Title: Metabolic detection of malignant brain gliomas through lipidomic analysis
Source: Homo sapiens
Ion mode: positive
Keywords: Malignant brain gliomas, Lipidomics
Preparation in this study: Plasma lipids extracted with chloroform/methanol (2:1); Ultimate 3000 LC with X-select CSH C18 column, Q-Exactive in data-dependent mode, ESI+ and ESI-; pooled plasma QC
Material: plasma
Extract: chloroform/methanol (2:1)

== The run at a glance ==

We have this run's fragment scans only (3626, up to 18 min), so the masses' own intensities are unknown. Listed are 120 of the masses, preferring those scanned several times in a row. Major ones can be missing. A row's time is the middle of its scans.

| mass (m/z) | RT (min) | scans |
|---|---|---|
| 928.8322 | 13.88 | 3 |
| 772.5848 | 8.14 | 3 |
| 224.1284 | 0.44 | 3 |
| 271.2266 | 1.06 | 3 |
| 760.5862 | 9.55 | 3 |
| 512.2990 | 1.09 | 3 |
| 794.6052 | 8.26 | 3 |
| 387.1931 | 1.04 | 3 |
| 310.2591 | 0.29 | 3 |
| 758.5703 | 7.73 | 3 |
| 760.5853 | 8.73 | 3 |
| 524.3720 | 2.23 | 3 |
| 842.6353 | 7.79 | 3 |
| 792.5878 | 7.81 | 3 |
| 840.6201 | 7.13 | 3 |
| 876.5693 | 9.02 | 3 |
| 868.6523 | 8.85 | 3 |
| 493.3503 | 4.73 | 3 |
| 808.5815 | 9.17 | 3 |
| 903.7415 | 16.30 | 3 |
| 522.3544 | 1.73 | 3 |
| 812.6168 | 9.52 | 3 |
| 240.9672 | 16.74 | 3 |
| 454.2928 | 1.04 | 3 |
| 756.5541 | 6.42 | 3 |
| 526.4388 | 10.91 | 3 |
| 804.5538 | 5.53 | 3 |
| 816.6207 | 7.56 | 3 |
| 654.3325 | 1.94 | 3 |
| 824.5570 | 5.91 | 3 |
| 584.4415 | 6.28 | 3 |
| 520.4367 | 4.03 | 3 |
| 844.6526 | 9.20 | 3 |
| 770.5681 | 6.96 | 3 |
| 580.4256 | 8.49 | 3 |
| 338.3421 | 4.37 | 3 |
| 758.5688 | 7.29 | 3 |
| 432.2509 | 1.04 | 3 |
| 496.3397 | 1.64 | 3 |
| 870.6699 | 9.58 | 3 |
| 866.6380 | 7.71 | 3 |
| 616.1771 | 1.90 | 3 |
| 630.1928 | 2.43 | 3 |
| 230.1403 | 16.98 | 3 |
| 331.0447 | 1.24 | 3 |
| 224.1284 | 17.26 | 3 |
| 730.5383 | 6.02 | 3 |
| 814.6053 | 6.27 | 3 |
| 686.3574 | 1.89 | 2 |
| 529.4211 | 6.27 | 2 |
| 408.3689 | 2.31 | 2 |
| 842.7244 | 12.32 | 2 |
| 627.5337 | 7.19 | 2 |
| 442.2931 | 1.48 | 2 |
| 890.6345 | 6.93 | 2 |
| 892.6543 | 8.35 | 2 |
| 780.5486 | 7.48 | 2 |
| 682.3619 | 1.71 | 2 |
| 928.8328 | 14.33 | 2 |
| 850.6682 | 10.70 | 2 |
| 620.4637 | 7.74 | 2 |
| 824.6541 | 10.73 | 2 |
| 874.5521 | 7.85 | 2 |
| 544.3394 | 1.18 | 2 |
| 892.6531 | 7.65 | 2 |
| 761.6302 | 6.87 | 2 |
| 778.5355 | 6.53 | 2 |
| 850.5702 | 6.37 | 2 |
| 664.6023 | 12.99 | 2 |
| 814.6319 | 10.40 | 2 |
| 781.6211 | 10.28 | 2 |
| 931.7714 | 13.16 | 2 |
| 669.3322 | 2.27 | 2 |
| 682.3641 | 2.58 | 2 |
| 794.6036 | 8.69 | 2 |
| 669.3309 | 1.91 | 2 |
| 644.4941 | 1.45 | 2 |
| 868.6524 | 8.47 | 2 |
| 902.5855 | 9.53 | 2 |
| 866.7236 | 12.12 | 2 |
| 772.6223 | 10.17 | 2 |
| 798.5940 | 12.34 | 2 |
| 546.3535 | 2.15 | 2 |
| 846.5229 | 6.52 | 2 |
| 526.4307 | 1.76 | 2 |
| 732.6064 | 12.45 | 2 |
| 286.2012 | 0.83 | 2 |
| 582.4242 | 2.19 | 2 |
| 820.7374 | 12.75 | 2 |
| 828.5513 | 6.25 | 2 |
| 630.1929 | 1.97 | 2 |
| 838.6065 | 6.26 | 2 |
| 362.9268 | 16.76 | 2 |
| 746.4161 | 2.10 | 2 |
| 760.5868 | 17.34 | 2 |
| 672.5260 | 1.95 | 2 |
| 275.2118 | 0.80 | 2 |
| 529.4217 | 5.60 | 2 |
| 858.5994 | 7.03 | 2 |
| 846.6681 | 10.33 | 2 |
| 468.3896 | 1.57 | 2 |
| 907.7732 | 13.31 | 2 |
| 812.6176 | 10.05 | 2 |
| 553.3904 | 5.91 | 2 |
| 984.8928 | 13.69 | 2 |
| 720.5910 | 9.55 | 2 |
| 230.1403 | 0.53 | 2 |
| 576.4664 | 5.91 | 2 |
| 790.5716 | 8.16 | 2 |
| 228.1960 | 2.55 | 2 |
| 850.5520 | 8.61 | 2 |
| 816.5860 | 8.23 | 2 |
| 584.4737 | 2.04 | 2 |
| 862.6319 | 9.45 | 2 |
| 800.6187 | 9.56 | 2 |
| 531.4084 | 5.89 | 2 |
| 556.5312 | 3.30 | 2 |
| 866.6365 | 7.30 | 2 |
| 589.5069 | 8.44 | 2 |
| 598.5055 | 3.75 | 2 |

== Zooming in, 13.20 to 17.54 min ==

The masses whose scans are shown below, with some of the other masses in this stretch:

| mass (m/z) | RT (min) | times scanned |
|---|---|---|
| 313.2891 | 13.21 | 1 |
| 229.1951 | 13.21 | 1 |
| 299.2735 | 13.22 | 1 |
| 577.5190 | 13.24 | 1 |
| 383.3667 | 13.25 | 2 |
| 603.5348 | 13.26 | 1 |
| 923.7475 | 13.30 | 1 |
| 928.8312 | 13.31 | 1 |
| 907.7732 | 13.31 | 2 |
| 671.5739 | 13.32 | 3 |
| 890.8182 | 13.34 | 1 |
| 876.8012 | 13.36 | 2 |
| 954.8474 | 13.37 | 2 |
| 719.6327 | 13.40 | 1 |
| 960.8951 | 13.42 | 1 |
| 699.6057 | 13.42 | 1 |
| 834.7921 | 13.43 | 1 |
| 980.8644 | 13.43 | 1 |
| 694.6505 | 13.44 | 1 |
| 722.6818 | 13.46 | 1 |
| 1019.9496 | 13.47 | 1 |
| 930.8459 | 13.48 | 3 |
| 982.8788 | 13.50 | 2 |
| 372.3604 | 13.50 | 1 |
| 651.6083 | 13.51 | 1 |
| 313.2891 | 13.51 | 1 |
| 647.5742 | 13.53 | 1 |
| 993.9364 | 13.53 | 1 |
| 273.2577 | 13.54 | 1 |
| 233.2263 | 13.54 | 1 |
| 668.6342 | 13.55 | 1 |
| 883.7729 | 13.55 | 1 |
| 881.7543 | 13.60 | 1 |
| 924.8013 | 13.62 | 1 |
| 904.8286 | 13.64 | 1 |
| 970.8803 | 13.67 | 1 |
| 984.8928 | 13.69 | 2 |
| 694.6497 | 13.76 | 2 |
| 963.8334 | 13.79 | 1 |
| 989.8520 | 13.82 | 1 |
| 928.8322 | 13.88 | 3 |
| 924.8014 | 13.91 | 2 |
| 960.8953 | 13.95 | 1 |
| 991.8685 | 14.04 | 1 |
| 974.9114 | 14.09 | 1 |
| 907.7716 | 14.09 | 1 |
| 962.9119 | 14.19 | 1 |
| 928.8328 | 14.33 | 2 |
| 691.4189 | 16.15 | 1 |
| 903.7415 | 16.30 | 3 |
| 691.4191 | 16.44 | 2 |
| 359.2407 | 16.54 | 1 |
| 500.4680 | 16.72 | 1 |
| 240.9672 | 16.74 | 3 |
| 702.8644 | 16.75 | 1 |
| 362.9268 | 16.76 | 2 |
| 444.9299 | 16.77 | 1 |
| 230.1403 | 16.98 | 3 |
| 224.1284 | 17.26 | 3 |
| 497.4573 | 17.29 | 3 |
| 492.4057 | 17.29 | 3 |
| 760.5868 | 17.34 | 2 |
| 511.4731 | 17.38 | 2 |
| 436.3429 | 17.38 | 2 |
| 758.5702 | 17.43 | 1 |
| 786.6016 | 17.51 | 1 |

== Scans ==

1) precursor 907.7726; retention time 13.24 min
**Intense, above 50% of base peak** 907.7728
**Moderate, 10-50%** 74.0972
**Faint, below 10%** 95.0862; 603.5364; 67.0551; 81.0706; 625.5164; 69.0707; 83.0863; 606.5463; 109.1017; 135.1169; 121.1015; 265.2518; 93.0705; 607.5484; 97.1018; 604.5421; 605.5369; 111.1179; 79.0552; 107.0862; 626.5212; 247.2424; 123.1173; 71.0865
Ion formula C57H104NaO6+; adduct and structure open. (p = 0.98).
Assigned peaks:
m/z 907.7728 C57H104NaO6+ (precursor)
m/z 625.5164 C39H70NaO4+
m/z 265.2518 C16H34NaO+
m/z 247.2424 C18H31+
m/z 135.1169 C10H15+
m/z 123.1173 C9H15+
m/z 121.1015 C9H13+
m/z 111.1179 C8H15+
m/z 109.1017 C8H13+
m/z 107.0862 C8H11+
m/z 97.1018 C7H13+
m/z 95.0862 C7H11+
m/z 93.0705 C7H9+
m/z 83.0863 C6H11+
m/z 81.0706 C6H9+
m/z 79.0552 C6H7+
m/z 71.0865 C5H11+
m/z 69.0707 C5H9+
m/z 67.0551 C5H7+

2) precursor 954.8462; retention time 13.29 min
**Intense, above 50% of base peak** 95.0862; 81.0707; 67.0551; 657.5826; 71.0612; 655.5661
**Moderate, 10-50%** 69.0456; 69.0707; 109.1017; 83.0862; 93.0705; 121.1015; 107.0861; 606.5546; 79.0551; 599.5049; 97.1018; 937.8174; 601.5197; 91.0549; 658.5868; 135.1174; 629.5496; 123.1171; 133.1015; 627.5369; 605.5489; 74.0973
Best ion formula, uncertain: C61H112NO6+. (p = 0.81).
Assigned peaks:
m/z 657.5826 C43H77O4+
m/z 655.5661 C43H75O4+
m/z 627.5369 C41H71O4+
m/z 601.5197 C39H69O4+
m/z 599.5049 C39H67O4+
m/z 135.1174 C10H15+
m/z 133.1015 C10H13+
m/z 123.1171 C9H15+
m/z 121.1015 C9H13+
m/z 109.1017 C8H13+
m/z 107.0861 C8H11+
m/z 97.1018 C7H13+
m/z 95.0862 C7H11+
m/z 93.0705 C7H9+
m/z 91.0549 C7H7+
m/z 83.0862 C6H11+
m/z 81.0707 C6H9+
m/z 79.0551 C6H7+
m/z 69.0707 C5H9+
m/z 67.0551 C5H7+

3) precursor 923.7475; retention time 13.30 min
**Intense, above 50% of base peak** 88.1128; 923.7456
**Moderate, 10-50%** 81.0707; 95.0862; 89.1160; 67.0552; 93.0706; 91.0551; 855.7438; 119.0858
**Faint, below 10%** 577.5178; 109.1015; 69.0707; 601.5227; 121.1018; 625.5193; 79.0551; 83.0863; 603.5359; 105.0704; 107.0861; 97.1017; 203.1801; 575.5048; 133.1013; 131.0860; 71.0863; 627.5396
Ion formula C57H104KO6+; adduct and structure open. Another ion of the same compound would help confirm this.

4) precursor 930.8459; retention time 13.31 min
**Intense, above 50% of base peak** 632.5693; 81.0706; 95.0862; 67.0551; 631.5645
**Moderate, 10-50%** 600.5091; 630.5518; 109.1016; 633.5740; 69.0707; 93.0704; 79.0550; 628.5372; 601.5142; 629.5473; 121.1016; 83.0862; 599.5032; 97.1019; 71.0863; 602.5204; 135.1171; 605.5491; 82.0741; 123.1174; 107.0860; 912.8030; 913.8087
Best ion formula, uncertain: C59H110NO6+. The selected precursor is its M+2 isotope peak. (p = 0.86)

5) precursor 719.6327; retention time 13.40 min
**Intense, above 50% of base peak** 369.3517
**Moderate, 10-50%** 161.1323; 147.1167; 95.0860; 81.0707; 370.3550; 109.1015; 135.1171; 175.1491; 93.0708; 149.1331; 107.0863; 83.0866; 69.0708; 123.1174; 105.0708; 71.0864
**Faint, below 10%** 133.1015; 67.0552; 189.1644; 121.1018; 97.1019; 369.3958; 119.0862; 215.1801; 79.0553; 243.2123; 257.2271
Tentatively CCCCCc1oc(CCCCCCCCCCC(=O)OC2CCC3(C)C(=CCC4C3CCC3(C)C(C(C)CCCC(C)C)CCC43)C2)c(C)c1C or a related isomer (C49H82O3, [M+H]+). (p = 0.52). Class: Steroids and steroid derivatives.
Assigned peaks:
m/z 369.3517 C27H45+
m/z 189.1644 C14H21+
m/z 175.1491 C13H19+
m/z 161.1323 C12H17+
m/z 149.1331 C11H17+
m/z 147.1167 C11H15+
m/z 135.1171 C10H15+
m/z 133.1015 C10H13+
m/z 123.1174 C9H15+
m/z 121.1018 C9H13+
m/z 119.0862 C9H11+
m/z 109.1015 C8H13+
m/z 107.0863 C8H11+
m/z 105.0708 C8H9+
m/z 97.1019 C7H13+
m/z 95.0860 C7H11+
m/z 93.0708 C7H9+
m/z 83.0866 C6H11+
m/z 81.0707 C6H9+
m/z 71.0864 C5H11+
m/z 69.0708 C5H9+
m/z 67.0552 C5H7+
Possible structures for C49H82O3 [M+H]+ (probability):
CCCCCc1oc(CCCCCCCCCCC(=O)OC2CCC3(C)C(=CCC4C3CCC3(C)C(C(C)CCCC(C)C)CCC43)C2)c(C)c1C: 22%
CCCc1oc(CCCCCCCCCCCCC(=O)OC2CCC3(C)C(=CCC4C3CCC3(C)C(C(C)CCCC(C)C)CCC43)C2)c(C)c1C: 11%
not listed: 67%

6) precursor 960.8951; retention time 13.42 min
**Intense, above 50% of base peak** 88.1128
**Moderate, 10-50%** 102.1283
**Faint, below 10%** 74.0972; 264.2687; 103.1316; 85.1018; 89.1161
Small ions: 102.1283 C6H16N+, 88.1128 C5H14N+, 74.0972 C4H12N+. No formula scored well. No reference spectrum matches.

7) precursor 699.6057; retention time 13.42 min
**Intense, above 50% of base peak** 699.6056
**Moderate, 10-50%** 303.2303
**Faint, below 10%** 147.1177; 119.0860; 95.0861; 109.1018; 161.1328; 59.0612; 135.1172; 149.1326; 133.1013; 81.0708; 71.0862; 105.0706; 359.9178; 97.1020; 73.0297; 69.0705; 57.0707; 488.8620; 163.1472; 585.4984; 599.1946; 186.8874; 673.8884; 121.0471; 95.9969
[M+Na]+ of C47H80O2; probably SE 29:1/18:2, CCCCCC=CCC=CCCCCCCCC(=O)OC1CCC2(C)C(=CCC3C2CCC2(C)C(C(C)CCC(CC)C(C)C)CCC32)C1 or a near isomer. (p = 0.72).
Assigned peaks:
m/z 699.6056 C47H80NaO2+ (precursor)
m/z 303.2303 C18H32NaO2+
m/z 161.1328 C12H17+
m/z 149.1326 C11H17+
m/z 147.1177 C11H15+
m/z 135.1172 C10H15+
m/z 133.1013 C10H13+
m/z 119.0860 C9H11+
m/z 109.1018 C8H13+
m/z 105.0706 C8H9+
m/z 97.1020 C7H13+
m/z 95.0861 C7H11+
m/z 81.0708 C6H9+
m/z 73.0297 C3H5O2+
m/z 71.0862 C5H11+
m/z 69.0705 C5H9+
m/z 57.0707 C4H9+

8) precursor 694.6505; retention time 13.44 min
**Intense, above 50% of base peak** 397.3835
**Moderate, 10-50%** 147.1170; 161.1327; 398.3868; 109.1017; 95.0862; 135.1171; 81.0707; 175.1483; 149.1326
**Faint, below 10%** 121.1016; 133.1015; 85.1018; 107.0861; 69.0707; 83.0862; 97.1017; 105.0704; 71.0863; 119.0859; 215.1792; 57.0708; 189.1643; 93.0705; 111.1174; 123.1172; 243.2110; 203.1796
Elutes with scan 7, and the two masses fit one molecule, C47H80O2, as [M+Na]+ there and [M+NH4]+ here. So this ion is probably C47H84NO2+.
Assigned peaks:
m/z 397.3835 C29H49+
m/z 243.2110 C18H27+
m/z 203.1796 C15H23+
m/z 189.1643 C14H21+
m/z 175.1483 C13H19+
m/z 161.1327 C12H17+
m/z 149.1326 C11H17+
m/z 147.1170 C11H15+
m/z 135.1171 C10H15+
m/z 133.1015 C10H13+
m/z 123.1172 C9H15+
m/z 121.1016 C9H13+
m/z 119.0859 C9H11+
m/z 111.1174 C8H15+
m/z 109.1017 C8H13+
m/z 107.0861 C8H11+
m/z 105.0704 C8H9+
m/z 97.1017 C7H13+
m/z 95.0862 C7H11+
m/z 93.0705 C7H9+
m/z 85.1018 C6H13+
m/z 83.0862 C6H11+
m/z 81.0707 C6H9+
m/z 71.0863 C5H11+
m/z 69.0707 C5H9+
m/z 57.0708 C4H9+
Possible structures for C47H80O2 [M+NH4]+ (probability):
CCC=CCC=CCC=CCCCCCCCC(=O)OC1CCC2(C)C(CCC3C2CCC2(C)C(C(C)CCC(CC)C(C)C)CCC32)C1: 25%
CCCCCCCCCC=CC=CCCCCCC(=O)OC1CCC2(C)C(=CCC3C2CCC2(C)C(C(C)CCC(C)C(C)C)CCC32)C1: 6%
CCCCCC1CC1CC1CC1CCCCCCCC(=O)OC1CCC2(C)C(=CCC3C2CCC2(C)C(C(C)CCCC(C)C)CCC32)C1: 5%
not listed: 64%

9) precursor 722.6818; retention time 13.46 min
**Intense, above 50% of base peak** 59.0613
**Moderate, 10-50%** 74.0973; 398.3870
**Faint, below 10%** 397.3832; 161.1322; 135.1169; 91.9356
C49H88NO2+; most likely C49H84O2 as [M+NH4]+. No structure assigned. Some main peaks are unassigned, so the spectrum may be mixed.

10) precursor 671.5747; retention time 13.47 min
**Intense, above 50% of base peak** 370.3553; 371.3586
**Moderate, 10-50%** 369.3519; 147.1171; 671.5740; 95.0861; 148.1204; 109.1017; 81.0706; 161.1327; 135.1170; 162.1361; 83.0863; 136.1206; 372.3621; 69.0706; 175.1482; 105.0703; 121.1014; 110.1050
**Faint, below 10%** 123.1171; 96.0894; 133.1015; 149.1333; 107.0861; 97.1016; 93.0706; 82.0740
Ion formula C45H76NaO2+; adduct and structure open.

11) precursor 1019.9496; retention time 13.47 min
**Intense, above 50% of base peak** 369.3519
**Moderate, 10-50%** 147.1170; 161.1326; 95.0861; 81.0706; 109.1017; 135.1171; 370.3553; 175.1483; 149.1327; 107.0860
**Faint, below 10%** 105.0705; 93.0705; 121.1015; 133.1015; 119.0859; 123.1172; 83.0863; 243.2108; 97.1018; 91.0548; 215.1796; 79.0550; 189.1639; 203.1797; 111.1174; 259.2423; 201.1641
Small ions: 161.1326 C12H17+, 149.1327 C11H17+, 147.1170 C11H15+, 135.1171 C10H15+, 133.1015 C10H13+, 123.1172 C9H15+, 121.1015 C9H13+, 119.0859 C9H11+, 109.1017 C8H13+, 107.0860 C8H11+, 105.0705 C8H9+, 97.1018 C7H13+, 95.0861 C7H11+, 93.0705 C7H9+, 91.0548 C7H7+, 83.0863 C6H11+, 81.0706 C6H9+, 79.0550 C6H7+. No formula scored well. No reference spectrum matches.

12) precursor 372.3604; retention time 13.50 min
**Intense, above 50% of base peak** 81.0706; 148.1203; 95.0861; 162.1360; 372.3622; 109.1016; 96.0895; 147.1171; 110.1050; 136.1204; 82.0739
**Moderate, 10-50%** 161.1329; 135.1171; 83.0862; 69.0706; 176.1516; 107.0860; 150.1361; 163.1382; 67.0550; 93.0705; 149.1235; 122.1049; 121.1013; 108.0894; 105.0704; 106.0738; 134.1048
Small ions: 161.1329 C12H17+, 147.1171 C11H15+, 135.1171 C10H15+, 121.1013 C9H13+, 109.1016 C8H13+, 107.0860 C8H11+, 105.0704 C8H9+, 95.0861 C7H11+, 93.0705 C7H9+, 83.0862 C6H11+, 81.0706 C6H9+, 69.0706 C5H9+, 67.0550 C5H7+. No formula scored well. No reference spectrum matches.

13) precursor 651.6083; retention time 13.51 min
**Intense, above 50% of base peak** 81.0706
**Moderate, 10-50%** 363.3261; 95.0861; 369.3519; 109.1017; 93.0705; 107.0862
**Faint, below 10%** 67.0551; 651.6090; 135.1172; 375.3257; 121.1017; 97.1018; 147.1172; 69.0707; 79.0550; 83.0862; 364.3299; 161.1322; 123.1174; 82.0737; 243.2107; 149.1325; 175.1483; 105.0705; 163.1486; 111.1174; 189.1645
Tentatively the lipid CE 18:1 (C45H78O2, [M+H]+). (p = 0.59).
Assigned peaks:
m/z 651.6090 C45H79O2+ (precursor)
m/z 375.3257 C25H43O2+
m/z 369.3519 C27H45+
m/z 363.3261 C24H43O2+
m/z 243.2107 C18H27+
m/z 149.1325 C11H17+
m/z 147.1172 C11H15+
m/z 135.1172 C10H15+
m/z 123.1174 C9H15+
m/z 121.1017 C9H13+
m/z 109.1017 C8H13+
m/z 107.0862 C8H11+
m/z 97.1018 C7H13+
m/z 95.0861 C7H11+
m/z 93.0705 C7H9+
m/z 83.0862 C6H11+
m/z 81.0706 C6H9+
m/z 79.0550 C6H7+
m/z 69.0707 C5H9+
m/z 67.0551 C5H7+

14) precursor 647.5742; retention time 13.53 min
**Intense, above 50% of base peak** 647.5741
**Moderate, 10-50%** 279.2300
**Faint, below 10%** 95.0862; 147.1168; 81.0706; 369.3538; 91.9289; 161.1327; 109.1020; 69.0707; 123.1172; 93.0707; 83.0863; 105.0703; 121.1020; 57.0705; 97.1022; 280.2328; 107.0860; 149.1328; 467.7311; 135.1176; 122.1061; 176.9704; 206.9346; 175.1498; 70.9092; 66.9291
Tentatively Cholesteryl palmitate, CCCCCCCCCCCCCCCC(=O)OC1CCC2(C)C(=CCC3C2CCC2(C)C(C(C)CCCC(C)C)CCC32)C1 or a related isomer (C43H76O2, [M+Na]+). A better scan would help confirm this. (p = 0.68).
Assigned peaks:
m/z 647.5741 C43H76NaO2+ (precursor)
m/z 369.3538 C27H45+
m/z 279.2300 C16H32NaO2+
m/z 161.1327 C12H17+
m/z 149.1328 C11H17+
m/z 147.1168 C11H15+
m/z 135.1176 C10H15+
m/z 123.1172 C9H15+
m/z 121.1020 C9H13+
m/z 109.1020 C8H13+
m/z 107.0860 C8H11+
m/z 105.0703 C8H9+
m/z 97.1022 C7H13+
m/z 95.0862 C7H11+
m/z 93.0707 C7H9+
m/z 83.0863 C6H11+
m/z 81.0706 C6H9+
m/z 69.0707 C5H9+
m/z 57.0705 C4H9+

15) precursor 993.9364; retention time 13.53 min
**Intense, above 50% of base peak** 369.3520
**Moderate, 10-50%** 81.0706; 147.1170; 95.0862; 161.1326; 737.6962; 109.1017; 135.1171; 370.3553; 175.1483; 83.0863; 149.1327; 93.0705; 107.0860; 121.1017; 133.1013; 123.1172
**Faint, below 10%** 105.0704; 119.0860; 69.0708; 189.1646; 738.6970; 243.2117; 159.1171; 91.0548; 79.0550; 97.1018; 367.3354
Small ions: 161.1326 C12H17+, 159.1171 C12H15+, 149.1327 C11H17+, 147.1170 C11H15+, 135.1171 C10H15+, 133.1013 C10H13+, 123.1172 C9H15+, 121.1017 C9H13+, 119.0860 C9H11+, 109.1017 C8H13+, 107.0860 C8H11+, 105.0704 C8H9+, 97.1018 C7H13+, 95.0862 C7H11+, 93.0705 C7H9+, 91.0548 C7H7+, 83.0863 C6H11+, 81.0706 C6H9+, 79.0550 C6H7+, 69.0708 C5H9+. No formula scored well. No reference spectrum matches.

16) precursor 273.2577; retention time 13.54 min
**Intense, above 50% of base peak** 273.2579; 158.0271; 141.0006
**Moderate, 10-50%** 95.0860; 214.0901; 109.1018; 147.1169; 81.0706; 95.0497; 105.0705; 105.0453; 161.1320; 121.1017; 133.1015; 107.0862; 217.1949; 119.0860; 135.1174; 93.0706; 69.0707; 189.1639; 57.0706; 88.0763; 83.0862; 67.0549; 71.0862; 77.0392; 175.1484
Best ion formula, uncertain: C20H33+. (p = 0.74).
Assigned peaks:
m/z 273.2579 C20H33+ (precursor)
m/z 217.1949 C16H25+ (loss of C4H8)
m/z 189.1639 C14H21+ (loss of C6H12)
m/z 175.1484 C13H19+ (loss of C7H14)
m/z 147.1169 C11H15+
m/z 135.1174 C10H15+
m/z 133.1015 C10H13+
m/z 121.1017 C9H13+
m/z 119.0860 C9H11+
m/z 109.1018 C8H13+
m/z 107.0862 C8H11+
m/z 105.0705 C8H9+
m/z 95.0860 C7H11+
m/z 93.0706 C7H9+
m/z 83.0862 C6H11+
m/z 81.0706 C6H9+
m/z 77.0392 C6H5+
m/z 71.0862 C5H11+
m/z 69.0707 C5H9+
m/z 67.0549 C5H7+
m/z 57.0706 C4H9+

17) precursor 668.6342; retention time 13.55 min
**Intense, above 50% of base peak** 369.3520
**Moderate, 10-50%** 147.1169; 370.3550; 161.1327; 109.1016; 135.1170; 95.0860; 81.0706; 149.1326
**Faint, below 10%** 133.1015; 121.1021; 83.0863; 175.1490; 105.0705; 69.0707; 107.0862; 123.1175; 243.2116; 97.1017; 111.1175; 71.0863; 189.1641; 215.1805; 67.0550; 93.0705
Elutes with scan 13, and the two masses fit one molecule, C45H78O2, as [M+H]+ there and [M+NH4]+ here. Level 3: CE 18:1 | C45H78O2 | [M+NH4]+.
Assigned peaks:
m/z 369.3520 C27H45+
m/z 243.2116 C18H27+
m/z 215.1805 C16H23+
m/z 189.1641 C14H21+
m/z 175.1490 C13H19+
m/z 161.1327 C12H17+
m/z 149.1326 C11H17+
m/z 147.1169 C11H15+
m/z 135.1170 C10H15+
m/z 133.1015 C10H13+
m/z 123.1175 C9H15+
m/z 121.1021 C9H13+
m/z 111.1175 C8H15+
m/z 109.1016 C8H13+
m/z 107.0862 C8H11+
m/z 105.0705 C8H9+
m/z 97.1017 C7H13+
m/z 95.0860 C7H11+
m/z 93.0705 C7H9+
m/z 83.0863 C6H11+
m/z 81.0706 C6H9+
m/z 71.0863 C5H11+
m/z 69.0707 C5H9+
m/z 67.0550 C5H7+

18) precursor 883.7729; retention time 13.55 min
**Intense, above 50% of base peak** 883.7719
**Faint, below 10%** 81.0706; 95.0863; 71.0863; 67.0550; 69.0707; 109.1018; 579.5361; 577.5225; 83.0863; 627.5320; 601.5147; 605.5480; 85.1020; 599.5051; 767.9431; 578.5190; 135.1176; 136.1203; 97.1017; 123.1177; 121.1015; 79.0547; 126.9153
C55H104NaO6+; most likely C55H104O6 as [M+Na]+. No structure assigned. (p = 0.86).
Assigned peaks:
m/z 883.7719 C55H104NaO6+ (precursor)
m/z 627.5320 C39H72NaO4+
m/z 605.5480 C37H74NaO4+
m/z 599.5051 C37H68NaO4+
m/z 577.5225 C37H69O4+
m/z 135.1176 C10H15+
m/z 123.1177 C9H15+
m/z 121.1015 C9H13+
m/z 109.1018 C8H13+
m/z 97.1017 C7H13+
m/z 95.0863 C7H11+
m/z 85.1020 C6H13+
m/z 83.0863 C6H11+
m/z 81.0706 C6H9+
m/z 79.0547 C6H7+
m/z 71.0863 C5H11+
m/z 69.0707 C5H9+
m/z 67.0550 C5H7+

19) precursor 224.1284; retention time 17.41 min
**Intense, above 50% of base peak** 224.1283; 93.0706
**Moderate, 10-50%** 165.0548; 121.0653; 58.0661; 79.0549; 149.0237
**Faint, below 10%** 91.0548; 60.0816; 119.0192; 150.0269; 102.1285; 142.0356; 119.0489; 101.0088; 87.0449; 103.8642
Ion formula C12H18NO3+; adduct and structure open. (p = 1.00).
Assigned peaks:
m/z 224.1283 C12H18NO3+ (precursor)
m/z 165.0548 C9H9O3+ (loss of C3H9N)
m/z 121.0653 C8H9O+
m/z 119.0489 C8H7O+
m/z 93.0706 C7H9+
m/z 91.0548 C7H7+
m/z 79.0549 C6H7+
m/z 60.0816 C3H10N+
m/z 58.0661 C3H8N+
Possible structures for C12H18NO3 [M]+ (probability):
tyrosine betaine, C[N+](C)(C)C(Cc1ccc(O)cc1)C(=O)O: 10%
C[N+](C)(C)CC(OC(=O)O)c1ccccc1 (in silico): 5%
not listed: 85%

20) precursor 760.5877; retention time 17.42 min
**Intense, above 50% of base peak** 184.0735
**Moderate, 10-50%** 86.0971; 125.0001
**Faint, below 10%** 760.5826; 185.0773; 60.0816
PC 34:1, C42H82NO8P, [M+H]+; phosphatidylcholine by its class-specific fragments.
Assigned peaks:
m/z 760.5826 C42H83NO8P+ (precursor)
m/z 184.0735 C5H15NO4P+
m/z 125.0001 C2H6O4P+
m/z 86.0971 C5H12N+
m/z 60.0816 C3H10N+

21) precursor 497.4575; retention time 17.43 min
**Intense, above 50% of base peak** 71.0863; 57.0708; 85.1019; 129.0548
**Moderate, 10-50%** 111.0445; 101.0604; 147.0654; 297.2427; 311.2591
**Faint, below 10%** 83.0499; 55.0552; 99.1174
Ion formula C31H61O4+; adduct and structure open. (p = 0.99).
Assigned peaks:
m/z 311.2591 C19H35O3+
m/z 297.2427 C18H33O3+
m/z 147.0654 C6H11O4+
m/z 129.0548 C6H9O3+
m/z 111.0445 C6H7O2+
m/z 101.0604 C5H9O2+
m/z 99.1174 C7H15+
m/z 85.1019 C6H13+
m/z 83.0499 C5H7O+
m/z 71.0863 C5H11+
m/z 57.0708 C4H9+
m/z 55.0552 C4H7+

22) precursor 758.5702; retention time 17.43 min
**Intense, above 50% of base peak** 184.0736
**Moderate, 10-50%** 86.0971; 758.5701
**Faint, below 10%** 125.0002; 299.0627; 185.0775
[M+H]+ of PC 34:2, C42H80NO8P (rule-based lipid annotation). Sum composition; the individual chains are not resolved.
Assigned peaks:
m/z 758.5701 C42H81NO8P+ (precursor)
m/z 184.0736 C5H15NO4P+
m/z 125.0002 C2H6O4P+
m/z 86.0971 C5H12N+

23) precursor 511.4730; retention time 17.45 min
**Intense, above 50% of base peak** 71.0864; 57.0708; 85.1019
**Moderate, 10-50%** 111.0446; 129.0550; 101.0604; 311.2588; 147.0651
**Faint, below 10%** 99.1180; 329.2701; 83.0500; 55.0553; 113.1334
Ion formula C32H63O4+; adduct and structure open. (p = 0.98).
Assigned peaks:
m/z 329.2701 C19H37O4+
m/z 311.2588 C19H35O3+
m/z 147.0651 C6H11O4+
m/z 129.0550 C6H9O3+
m/z 111.0446 C6H7O2+
m/z 101.0604 C5H9O2+
m/z 99.1180 C7H15+
m/z 85.1019 C6H13+
m/z 83.0500 C5H7O+
m/z 71.0864 C5H11+
m/z 57.0708 C4H9+
m/z 55.0553 C4H7+

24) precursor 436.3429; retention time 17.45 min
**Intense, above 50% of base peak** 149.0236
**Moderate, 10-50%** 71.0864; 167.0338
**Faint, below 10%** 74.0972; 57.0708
C26H46NO4+; most likely C26H42O4 as [M+NH4]+. No structure assigned. (p = 0.95).
Assigned peaks:
m/z 167.0338 C8H7O4+
m/z 149.0236 C8H5O3+
m/z 71.0864 C5H11+

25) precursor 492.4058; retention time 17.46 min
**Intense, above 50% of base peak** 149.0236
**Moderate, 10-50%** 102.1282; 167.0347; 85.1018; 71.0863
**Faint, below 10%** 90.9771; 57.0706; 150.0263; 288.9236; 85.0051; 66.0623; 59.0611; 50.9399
Ion formula C30H54NO4+; adduct and structure open. (p = 1.00). Class: Benzene and substituted derivatives.
Assigned peaks:
m/z 167.0347 C8H7O4+
m/z 149.0236 C8H5O3+
m/z 85.1018 C6H13+
m/z 71.0863 C5H11+
m/z 57.0706 C4H9+

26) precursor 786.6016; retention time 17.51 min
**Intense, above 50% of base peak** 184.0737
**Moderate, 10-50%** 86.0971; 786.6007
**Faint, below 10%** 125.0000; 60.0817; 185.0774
PC 36:2, C44H84NO8P, [M+H]+; phosphatidylcholine by its class-specific fragments.
Assigned peaks:
m/z 786.6007 C44H85NO8P+ (precursor)
m/z 184.0737 C5H15NO4P+
m/z 125.0000 C2H6O4P+
m/z 86.0971 C5H12N+
m/z 60.0817 C3H10N+

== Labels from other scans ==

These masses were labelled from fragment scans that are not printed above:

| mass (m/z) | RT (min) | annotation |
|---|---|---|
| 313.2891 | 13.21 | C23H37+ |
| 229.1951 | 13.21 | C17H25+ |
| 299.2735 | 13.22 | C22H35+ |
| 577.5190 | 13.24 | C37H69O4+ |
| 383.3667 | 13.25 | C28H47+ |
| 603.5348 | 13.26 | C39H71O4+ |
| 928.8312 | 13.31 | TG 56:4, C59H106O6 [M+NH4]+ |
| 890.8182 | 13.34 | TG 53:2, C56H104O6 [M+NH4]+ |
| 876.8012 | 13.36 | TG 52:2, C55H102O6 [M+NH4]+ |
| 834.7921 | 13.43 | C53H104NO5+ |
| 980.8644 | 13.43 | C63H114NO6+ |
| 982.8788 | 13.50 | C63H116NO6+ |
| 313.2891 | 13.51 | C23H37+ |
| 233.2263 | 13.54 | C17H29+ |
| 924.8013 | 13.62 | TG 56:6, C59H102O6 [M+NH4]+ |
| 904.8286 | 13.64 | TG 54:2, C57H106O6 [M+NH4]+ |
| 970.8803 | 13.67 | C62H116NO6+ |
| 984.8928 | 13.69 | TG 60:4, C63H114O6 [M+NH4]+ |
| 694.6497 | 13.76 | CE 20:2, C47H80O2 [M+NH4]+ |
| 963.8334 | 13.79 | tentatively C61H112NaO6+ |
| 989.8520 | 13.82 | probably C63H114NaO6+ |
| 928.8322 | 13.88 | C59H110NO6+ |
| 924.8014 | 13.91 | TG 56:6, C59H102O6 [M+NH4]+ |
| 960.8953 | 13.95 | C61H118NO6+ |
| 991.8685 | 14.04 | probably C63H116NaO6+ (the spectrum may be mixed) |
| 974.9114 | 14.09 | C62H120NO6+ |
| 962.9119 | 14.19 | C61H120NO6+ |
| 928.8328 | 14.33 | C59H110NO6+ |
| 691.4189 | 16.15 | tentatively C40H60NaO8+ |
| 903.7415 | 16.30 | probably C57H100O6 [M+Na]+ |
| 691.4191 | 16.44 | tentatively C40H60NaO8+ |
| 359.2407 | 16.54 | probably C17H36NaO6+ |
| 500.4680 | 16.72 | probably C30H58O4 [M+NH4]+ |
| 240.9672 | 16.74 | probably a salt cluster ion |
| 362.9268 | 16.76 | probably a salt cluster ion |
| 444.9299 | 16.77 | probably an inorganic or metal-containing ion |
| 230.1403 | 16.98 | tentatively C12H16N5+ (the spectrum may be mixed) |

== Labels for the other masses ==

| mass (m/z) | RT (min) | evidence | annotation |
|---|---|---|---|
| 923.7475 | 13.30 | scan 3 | probably C57H104KO6+ |
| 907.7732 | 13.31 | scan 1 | C57H104NaO6+ |
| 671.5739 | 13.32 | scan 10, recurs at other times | probably C45H76NaO2+ (perhaps background, or a peak's tail) |
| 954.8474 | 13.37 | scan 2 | tentatively C61H112NO6+ |
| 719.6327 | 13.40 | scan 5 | tentatively CCCCCc1oc(CCCCCCCCCCC(=O)OC2CCC3(C)C(=CCC4C3CCC3(C)C(C(C)CCCC(C)C)CCC43)C2)c(C)c1C or an isomer, C49H82O3 [M+H]+ |
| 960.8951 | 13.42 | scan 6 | unknown |
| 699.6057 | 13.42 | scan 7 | likely SE 29:1/18:2 or an isomer, C47H80O2 [M+Na]+ |
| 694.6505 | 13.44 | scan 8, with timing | probably [M+NH4]+ of the molecule that gives 699.6057 (likely SE 29:1/18:2 or an isomer) |
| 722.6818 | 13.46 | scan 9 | probably C49H84O2 [M+NH4]+ (the spectrum may be mixed) |
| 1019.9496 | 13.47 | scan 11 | unknown |
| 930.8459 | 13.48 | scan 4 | perhaps an isotope peak of C59H110NO6+ |
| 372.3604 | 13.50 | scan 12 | unknown |
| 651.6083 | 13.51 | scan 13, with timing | probably [M+H]+ of the molecule that gives 668.6342 (CE 18:1) |
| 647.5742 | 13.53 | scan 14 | tentatively Cholesteryl palmitate or an isomer, C43H76O2 [M+Na]+ |
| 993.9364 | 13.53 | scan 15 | unknown |
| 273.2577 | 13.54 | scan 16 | tentatively C20H33+ |
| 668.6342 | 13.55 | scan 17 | CE 18:1, C45H78O2 [M+NH4]+ |
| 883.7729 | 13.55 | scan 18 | probably C55H104O6 [M+Na]+ |
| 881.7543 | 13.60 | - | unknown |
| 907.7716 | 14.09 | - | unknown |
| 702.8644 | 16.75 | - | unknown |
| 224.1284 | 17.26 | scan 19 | C12H18NO3+ |
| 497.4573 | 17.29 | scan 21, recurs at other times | C31H61O4+ (perhaps background, or a peak's tail) |
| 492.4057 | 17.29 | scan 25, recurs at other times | C30H54NO4+ (perhaps background, or a peak's tail) |
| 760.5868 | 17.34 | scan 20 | PC 34:1, C42H82NO8P [M+H]+ |
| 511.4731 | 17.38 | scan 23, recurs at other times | C32H63O4+ (perhaps background, or a peak's tail) |
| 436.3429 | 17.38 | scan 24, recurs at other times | probably C26H42O4 [M+NH4]+ (perhaps background, or a peak's tail) |
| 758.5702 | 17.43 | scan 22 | PC 34:2, C42H80NO8P [M+H]+ |
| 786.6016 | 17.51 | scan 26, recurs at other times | PC 36:2, C44H84NO8P [M+H]+ (perhaps background, or a peak's tail) |

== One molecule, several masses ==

- At 13.42 min, 2 masses probably come from one molecule, likely SE 29:1/18:2 or an isomer (C47H80O2): 699.6057 [M+Na]+ and 694.6505 [M+NH4]+.
- At 13.55 min, 2 masses probably come from one molecule, CE 18:1 (C45H78O2): 668.6342 [M+NH4]+ and 651.6083 [M+H]+.